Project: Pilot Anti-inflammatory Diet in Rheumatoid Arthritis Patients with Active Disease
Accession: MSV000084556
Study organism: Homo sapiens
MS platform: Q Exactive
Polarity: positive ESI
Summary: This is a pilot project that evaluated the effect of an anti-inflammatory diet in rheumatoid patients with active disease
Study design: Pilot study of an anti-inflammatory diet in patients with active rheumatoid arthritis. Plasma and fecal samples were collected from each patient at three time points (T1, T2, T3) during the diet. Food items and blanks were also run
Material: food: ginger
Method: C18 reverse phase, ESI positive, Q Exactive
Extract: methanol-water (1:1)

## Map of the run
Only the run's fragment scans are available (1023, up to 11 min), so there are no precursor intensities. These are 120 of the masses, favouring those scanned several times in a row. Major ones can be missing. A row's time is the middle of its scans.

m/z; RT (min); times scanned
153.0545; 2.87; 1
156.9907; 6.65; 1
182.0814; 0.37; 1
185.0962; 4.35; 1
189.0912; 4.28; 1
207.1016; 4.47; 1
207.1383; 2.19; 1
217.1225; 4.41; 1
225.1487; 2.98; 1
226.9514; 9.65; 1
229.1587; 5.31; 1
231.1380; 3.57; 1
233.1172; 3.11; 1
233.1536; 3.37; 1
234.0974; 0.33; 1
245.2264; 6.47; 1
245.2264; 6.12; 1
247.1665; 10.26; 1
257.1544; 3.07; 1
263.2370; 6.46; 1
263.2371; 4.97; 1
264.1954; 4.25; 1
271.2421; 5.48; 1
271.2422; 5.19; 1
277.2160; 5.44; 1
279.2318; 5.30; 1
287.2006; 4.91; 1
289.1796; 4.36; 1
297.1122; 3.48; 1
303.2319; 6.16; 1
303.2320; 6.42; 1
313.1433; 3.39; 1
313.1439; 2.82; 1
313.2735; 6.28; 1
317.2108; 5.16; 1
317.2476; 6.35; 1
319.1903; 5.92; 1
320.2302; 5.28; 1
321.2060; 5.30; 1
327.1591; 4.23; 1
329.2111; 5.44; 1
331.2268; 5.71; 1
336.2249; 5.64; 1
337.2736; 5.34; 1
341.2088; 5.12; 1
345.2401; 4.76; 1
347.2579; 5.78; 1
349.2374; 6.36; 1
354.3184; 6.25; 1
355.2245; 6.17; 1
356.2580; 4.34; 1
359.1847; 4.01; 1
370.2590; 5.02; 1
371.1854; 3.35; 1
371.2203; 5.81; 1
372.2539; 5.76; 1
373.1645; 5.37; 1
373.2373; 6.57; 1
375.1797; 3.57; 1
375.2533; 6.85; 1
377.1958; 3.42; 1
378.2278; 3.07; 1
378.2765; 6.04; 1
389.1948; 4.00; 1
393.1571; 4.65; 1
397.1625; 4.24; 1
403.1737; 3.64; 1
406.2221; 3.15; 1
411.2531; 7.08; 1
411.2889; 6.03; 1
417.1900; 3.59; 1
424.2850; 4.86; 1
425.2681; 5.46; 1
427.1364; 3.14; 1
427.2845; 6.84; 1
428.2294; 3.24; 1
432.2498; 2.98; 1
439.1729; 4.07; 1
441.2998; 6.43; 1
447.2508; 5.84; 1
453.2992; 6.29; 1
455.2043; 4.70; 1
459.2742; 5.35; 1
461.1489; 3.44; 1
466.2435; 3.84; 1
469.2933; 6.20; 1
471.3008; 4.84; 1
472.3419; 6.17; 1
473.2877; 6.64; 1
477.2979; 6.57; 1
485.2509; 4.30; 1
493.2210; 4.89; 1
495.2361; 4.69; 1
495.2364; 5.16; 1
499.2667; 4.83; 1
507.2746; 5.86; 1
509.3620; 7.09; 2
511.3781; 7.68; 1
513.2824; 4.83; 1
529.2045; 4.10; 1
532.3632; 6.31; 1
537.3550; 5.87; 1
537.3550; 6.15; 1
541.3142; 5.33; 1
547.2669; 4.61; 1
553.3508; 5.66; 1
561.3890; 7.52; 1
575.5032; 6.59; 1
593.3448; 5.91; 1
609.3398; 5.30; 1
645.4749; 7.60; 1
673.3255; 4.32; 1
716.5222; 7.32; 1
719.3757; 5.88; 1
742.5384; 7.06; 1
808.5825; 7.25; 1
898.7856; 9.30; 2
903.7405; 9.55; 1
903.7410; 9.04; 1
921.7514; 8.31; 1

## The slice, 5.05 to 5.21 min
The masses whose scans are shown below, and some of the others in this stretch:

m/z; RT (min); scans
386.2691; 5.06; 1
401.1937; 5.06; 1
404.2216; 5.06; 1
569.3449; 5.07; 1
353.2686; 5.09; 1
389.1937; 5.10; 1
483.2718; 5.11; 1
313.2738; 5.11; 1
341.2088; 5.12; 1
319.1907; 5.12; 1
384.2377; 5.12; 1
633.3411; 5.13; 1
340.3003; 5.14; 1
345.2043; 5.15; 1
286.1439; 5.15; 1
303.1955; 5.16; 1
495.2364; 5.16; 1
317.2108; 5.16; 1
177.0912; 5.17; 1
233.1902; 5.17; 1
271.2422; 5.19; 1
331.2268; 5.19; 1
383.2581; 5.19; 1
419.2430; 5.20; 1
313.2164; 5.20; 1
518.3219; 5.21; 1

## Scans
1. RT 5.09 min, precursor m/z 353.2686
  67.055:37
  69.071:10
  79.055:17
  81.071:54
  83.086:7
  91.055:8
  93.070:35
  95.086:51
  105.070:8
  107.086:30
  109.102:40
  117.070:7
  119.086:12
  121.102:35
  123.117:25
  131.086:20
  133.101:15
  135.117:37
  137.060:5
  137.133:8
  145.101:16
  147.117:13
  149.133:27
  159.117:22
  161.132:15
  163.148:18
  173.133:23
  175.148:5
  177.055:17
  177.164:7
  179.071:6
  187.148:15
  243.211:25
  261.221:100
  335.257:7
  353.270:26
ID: Lipid MG 18:3 (C21H36O4, [M+H]+); chains and positions are not fixed.
Peak formulas, by exact mass: 353.270 C21H37O4+ (precursor); 261.221 C18H29O+ (loss of C3H8O3); 243.211 C18H27+; 187.148 C14H19+; 179.071 C10H11O3+; 177.164 C13H21+; 175.148 C13H19+; 173.133 C13H17+; 163.148 C12H19+; 161.132 C12H17+; 159.117 C12H15+; 149.133 C11H17+; 147.117 C11H15+; 145.101 C11H13+; 137.133 C10H17+; 135.117 C10H15+; 133.101 C10H13+; 131.086 C10H11+; 123.117 C9H15+; 121.102 C9H13+; 119.086 C9H11+; 117.070 C9H9+; 109.102 C8H13+; 107.086 C8H11+; 105.070 C8H9+; 95.086 C7H11+; 93.070 C7H9+; 91.055 C7H7+; 83.086 C6H11+; 81.071 C6H9+; 79.055 C6H7+; 69.071 C5H9+; 67.055 C5H7+

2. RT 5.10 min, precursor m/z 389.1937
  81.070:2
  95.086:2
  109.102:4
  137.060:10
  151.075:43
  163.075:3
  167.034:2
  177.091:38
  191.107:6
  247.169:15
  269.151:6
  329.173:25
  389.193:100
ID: Likely formula C20H30O6 ([M+Na]+, ion C20H30NaO6+).
Peak formulas, by exact mass: 389.193 C20H30NaO6+ (precursor); 329.173 C18H26NaO4+ (loss of C2H4O2); 269.151 C16H22NaO2+; 247.169 C16H23O2+; 191.107 C12H15O2+; 177.091 C11H13O2+; 167.034 C8H7O4+; 163.075 C10H11O2+; 151.075 C9H11O2+; 109.102 C8H13+; 95.086 C7H11+; 81.070 C6H9+
Possible structures for C20H30O6 [M+Na]+ (probability): [6-acetyloxy-8-(3,4-dimethoxyphenyl)octan-4-yl] acetate, CCCC(CC(CCc1ccc(OC)c(OC)c1)OC(C)=O)OC(C)=O: 0.45; none of these: 0.55

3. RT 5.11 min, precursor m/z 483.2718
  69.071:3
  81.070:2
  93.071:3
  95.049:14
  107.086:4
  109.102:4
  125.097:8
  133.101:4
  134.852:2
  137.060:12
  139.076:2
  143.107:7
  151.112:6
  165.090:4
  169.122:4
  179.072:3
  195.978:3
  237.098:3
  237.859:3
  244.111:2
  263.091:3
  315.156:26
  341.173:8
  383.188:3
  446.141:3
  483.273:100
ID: Candidate ion formulas, none certain: C22H44O9P+, score 0.62. If right, neutral C22H43O9P, [M+H]+. Assuming C22H44O9P+: fragment formulas: 341.173 C14H30O7P+, 315.156 C12H28O7P+, 263.091 C14H15O5+, 169.122 C10H17O2+, 151.112 C10H15O+, 143.107 C8H15O2+, 139.076 C8H11O2+, 133.101 C10H13+, 125.097 C8H13O+, 109.102 C8H13+, 107.086 C8H11+, 95.049 C6H7O+, 93.071 C7H9+, 81.070 C6H9+, 69.071 C5H9+.

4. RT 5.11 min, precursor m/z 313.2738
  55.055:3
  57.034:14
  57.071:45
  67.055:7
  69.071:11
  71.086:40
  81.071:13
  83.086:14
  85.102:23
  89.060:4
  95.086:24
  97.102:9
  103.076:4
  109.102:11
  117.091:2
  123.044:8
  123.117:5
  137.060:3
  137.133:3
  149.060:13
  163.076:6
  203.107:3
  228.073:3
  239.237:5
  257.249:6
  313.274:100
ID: Probably MG 16:0, C19H38O4, as [M+H-H2O]+.
Peak formulas, by exact mass: 313.274 C19H37O3+ (precursor); 257.249 C16H33O2+ (loss of C3H4O); 239.237 C16H31O+ (loss of C3H6O2); 137.133 C10H17+; 123.117 C9H15+; 117.091 C6H13O2+; 109.102 C8H13+; 103.076 C5H11O2+; 97.102 C7H13+; 95.086 C7H11+; 85.102 C6H13+; 83.086 C6H11+; 81.071 C6H9+; 71.086 C5H11+; 69.071 C5H9+; 67.055 C5H7+; 57.071 C4H9+; 57.034 C3H5O+; 55.055 C4H7+

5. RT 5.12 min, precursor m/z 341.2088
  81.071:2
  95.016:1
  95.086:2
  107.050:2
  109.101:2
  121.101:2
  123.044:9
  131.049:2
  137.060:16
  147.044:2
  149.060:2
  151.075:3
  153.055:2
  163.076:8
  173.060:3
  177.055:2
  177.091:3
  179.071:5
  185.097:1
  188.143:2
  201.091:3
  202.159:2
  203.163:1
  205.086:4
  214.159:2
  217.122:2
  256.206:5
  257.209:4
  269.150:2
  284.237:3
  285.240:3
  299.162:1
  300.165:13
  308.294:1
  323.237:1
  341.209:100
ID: Best ion formula, uncertain: C20H30NaO3+.
Peak formulas, by exact mass: 341.209 C20H30NaO3+ (precursor); 299.162 C17H24NaO3+ (loss of C3H6); 217.122 C14H17O2+; 205.086 C12H13O3+; 201.091 C13H13O2+; 185.097 C13H13O+; 179.071 C10H11O3+; 177.091 C11H13O2+; 177.055 C10H9O3+; 173.060 C11H9O2+; 163.076 C10H11O2+; 153.055 C8H9O3+; 151.075 C9H11O2+; 149.060 C9H9O2+; 147.044 C9H7O2+; 131.049 C9H7O+; 123.044 C7H7O2+; 121.101 C9H13+; 109.101 C8H13+; 107.050 C7H7O+; 95.086 C7H11+; 81.071 C6H9+

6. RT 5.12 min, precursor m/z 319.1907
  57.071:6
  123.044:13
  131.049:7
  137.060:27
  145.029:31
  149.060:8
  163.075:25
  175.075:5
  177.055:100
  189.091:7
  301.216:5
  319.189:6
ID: The ion is C19H27O4+.
Peak formulas, by exact mass: 319.189 C19H27O4+ (precursor); 189.091 C12H13O2+; 177.055 C10H9O3+; 175.075 C11H11O2+; 163.075 C10H11O2+; 149.060 C9H9O2+; 145.029 C9H5O2+; 131.049 C9H7O+; 123.044 C7H7O2+; 57.071 C4H9+

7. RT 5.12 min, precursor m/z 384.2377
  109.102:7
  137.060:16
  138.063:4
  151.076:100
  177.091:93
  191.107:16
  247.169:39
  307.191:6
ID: Elutes with scan 2, and the two masses fit one molecule, C20H30O6, as [M+Na]+ there and [M+NH4]+ here. So this ion is probably C20H34NO6+.
Peak formulas, by exact mass: 307.191 C18H27O4+ (loss of C2H7NO2); 247.169 C16H23O2+; 191.107 C12H15O2+; 177.091 C11H13O2+; 151.076 C9H11O2+; 109.102 C8H13+

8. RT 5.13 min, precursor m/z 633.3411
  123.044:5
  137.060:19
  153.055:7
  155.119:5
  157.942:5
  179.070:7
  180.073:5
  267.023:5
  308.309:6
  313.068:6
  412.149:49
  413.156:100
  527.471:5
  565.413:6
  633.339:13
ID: Low-mass fragments fit 153.055 C8H9O3+, 123.044 C7H7O2+.

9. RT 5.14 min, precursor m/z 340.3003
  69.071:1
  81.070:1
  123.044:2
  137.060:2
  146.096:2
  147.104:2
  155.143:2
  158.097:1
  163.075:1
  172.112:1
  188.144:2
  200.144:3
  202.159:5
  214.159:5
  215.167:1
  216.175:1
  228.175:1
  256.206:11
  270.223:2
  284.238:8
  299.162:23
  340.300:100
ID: Precursor loses C4H8 to 284.238. Low-mass fragments fit 146.096 C10H12N+, 123.044 C7H7O2+.

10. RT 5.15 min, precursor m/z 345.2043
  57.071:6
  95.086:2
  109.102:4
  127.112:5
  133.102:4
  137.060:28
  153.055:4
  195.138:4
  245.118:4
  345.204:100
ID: Likely formula C19H30O4 ([M+Na]+, ion C19H30NaO4+).
Peak formulas, by exact mass: 345.204 C19H30NaO4+ (precursor); 195.138 C12H19O2+; 153.055 C8H9O3+; 133.102 C10H13+; 127.112 C8H15O+; 109.102 C8H13+; 95.086 C7H11+; 57.071 C4H9+

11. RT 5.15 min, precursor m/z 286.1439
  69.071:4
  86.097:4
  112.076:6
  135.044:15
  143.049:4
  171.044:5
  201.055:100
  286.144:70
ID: Piperine, C17H19NO3, [M+H]+, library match (level 2). SMILES O=C(C=CC=Cc1ccc2c(c1)OCO2)N1CCCCC1.
Peak formulas, by exact mass: 286.144 C17H20NO3+ (precursor); 201.055 C12H9O3+ from *C(=O)C=CC=Cc1ccc2c(c1)OCO2; 171.044 C11H7O2+; 143.049 C10H7O+; 135.044 C8H7O2+; 112.076 C6H10NO+ from *C(=O)N1CCCCC1; 86.097 C5H12N+ from *N1CCCCC1; 69.071 C5H9+

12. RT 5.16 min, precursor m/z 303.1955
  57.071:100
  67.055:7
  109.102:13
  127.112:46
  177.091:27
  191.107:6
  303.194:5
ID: The ion is C19H27O3+.
Peak formulas, by exact mass: 303.194 C19H27O3+ (precursor); 191.107 C12H15O2+; 177.091 C11H13O2+; 127.112 C8H15O+; 109.102 C8H13+; 67.055 C5H7+; 57.071 C4H9+

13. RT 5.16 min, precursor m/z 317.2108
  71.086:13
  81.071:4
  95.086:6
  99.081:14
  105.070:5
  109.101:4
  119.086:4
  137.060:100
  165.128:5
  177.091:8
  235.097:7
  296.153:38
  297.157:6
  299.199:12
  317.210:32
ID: Likely formula C20H28O3 ([M+H]+, ion C20H29O3+).
Peak formulas, by exact mass: 317.210 C20H29O3+ (precursor); 177.091 C11H13O2+; 165.128 C11H17O+; 119.086 C9H11+; 109.101 C8H13+; 105.070 C8H9+; 99.081 C6H11O+; 95.086 C7H11+; 81.071 C6H9+; 71.086 C5H11+

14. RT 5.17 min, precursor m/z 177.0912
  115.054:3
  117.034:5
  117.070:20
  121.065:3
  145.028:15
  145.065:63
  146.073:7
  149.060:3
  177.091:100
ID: The ion is C11H13O2+.
Peak formulas, by exact mass: 177.091 C11H13O2+ (precursor); 149.060 C9H9O2+ (loss of C2H4); 146.073 C10H10O+•; 145.065 C10H9O+ (loss of CH4O); 121.065 C8H9O+ (loss of C3H4O); 117.070 C9H9+ (loss of C2H4O2); 117.034 C8H5O+ (loss of C3H8O); 115.054 C9H7+ (loss of C2H6O2)

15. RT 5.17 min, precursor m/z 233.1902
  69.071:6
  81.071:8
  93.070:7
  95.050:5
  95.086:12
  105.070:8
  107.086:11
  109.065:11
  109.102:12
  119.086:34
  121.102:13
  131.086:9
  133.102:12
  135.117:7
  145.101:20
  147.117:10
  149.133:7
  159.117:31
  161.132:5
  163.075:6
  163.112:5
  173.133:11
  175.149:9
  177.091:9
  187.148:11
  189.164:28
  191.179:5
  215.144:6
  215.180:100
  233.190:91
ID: The ion is C16H25O+.
Peak formulas, by exact mass: 233.190 C16H25O+ (precursor); 215.180 C16H23+ (loss of H2O); 191.179 C14H23+ (loss of C2H2O); 189.164 C14H21+ (loss of C2H4O); 187.148 C14H19+ (loss of C2H6O); 175.149 C13H19+ (loss of C3H6O); 173.133 C13H17+ (loss of C3H8O); 163.112 C11H15O+ (loss of C5H10); 161.132 C12H17+ (loss of C4H8O); 159.117 C12H15+ (loss of C4H10O); 149.133 C11H17+ (loss of C5H8O); 147.117 C11H15+ (loss of C5H10O); 145.101 C11H13+ (loss of C5H12O); 135.117 C10H15+ (loss of C6H10O); 133.102 C10H13+; 131.086 C10H11+; 121.102 C9H13+; 119.086 C9H11+; 109.102 C8H13+; 109.065 C7H9O+; 107.086 C8H11+; 105.070 C8H9+; 95.086 C7H11+; 95.050 C6H7O+; 93.070 C7H9+; 81.071 C6H9+; 69.071 C5H9+

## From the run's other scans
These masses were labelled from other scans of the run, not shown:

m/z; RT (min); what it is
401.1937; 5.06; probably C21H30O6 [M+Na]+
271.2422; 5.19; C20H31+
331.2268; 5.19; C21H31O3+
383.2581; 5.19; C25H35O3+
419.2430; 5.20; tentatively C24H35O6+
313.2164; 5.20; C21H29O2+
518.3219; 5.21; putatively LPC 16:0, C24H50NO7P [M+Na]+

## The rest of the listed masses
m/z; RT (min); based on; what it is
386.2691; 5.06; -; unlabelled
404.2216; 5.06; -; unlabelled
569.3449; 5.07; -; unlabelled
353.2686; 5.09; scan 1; MG 18:3, C21H36O4 [M+H]+
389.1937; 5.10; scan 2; probably C20H30O6 [M+Na]+
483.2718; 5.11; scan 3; unlabelled
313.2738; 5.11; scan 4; likely MG 16:0, C19H38O4 [M+H-H2O]+
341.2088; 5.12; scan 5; tentatively C20H30NaO3+
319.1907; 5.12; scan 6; C19H27O4+
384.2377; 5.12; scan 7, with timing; probably [M+NH4]+ of the molecule that gives 389.1937 (C20H30O6)
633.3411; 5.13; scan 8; unlabelled
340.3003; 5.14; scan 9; unlabelled
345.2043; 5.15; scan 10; probably C19H30O4 [M+Na]+
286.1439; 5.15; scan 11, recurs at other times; putatively Piperine, C17H19NO3 [M+H]+ (perhaps background, or a peak's tail)
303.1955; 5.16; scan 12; C19H27O3+
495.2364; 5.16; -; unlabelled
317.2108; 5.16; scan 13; probably C20H28O3 [M+H]+
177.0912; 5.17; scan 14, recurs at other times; C11H13O2+ (perhaps background, or a peak's tail)
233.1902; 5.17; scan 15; C16H25O+

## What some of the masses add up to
- At 5.10 min, 2 masses probably come from one molecule, C20H30O6: 389.1937 [M+Na]+ and 384.2377 [M+NH4]+.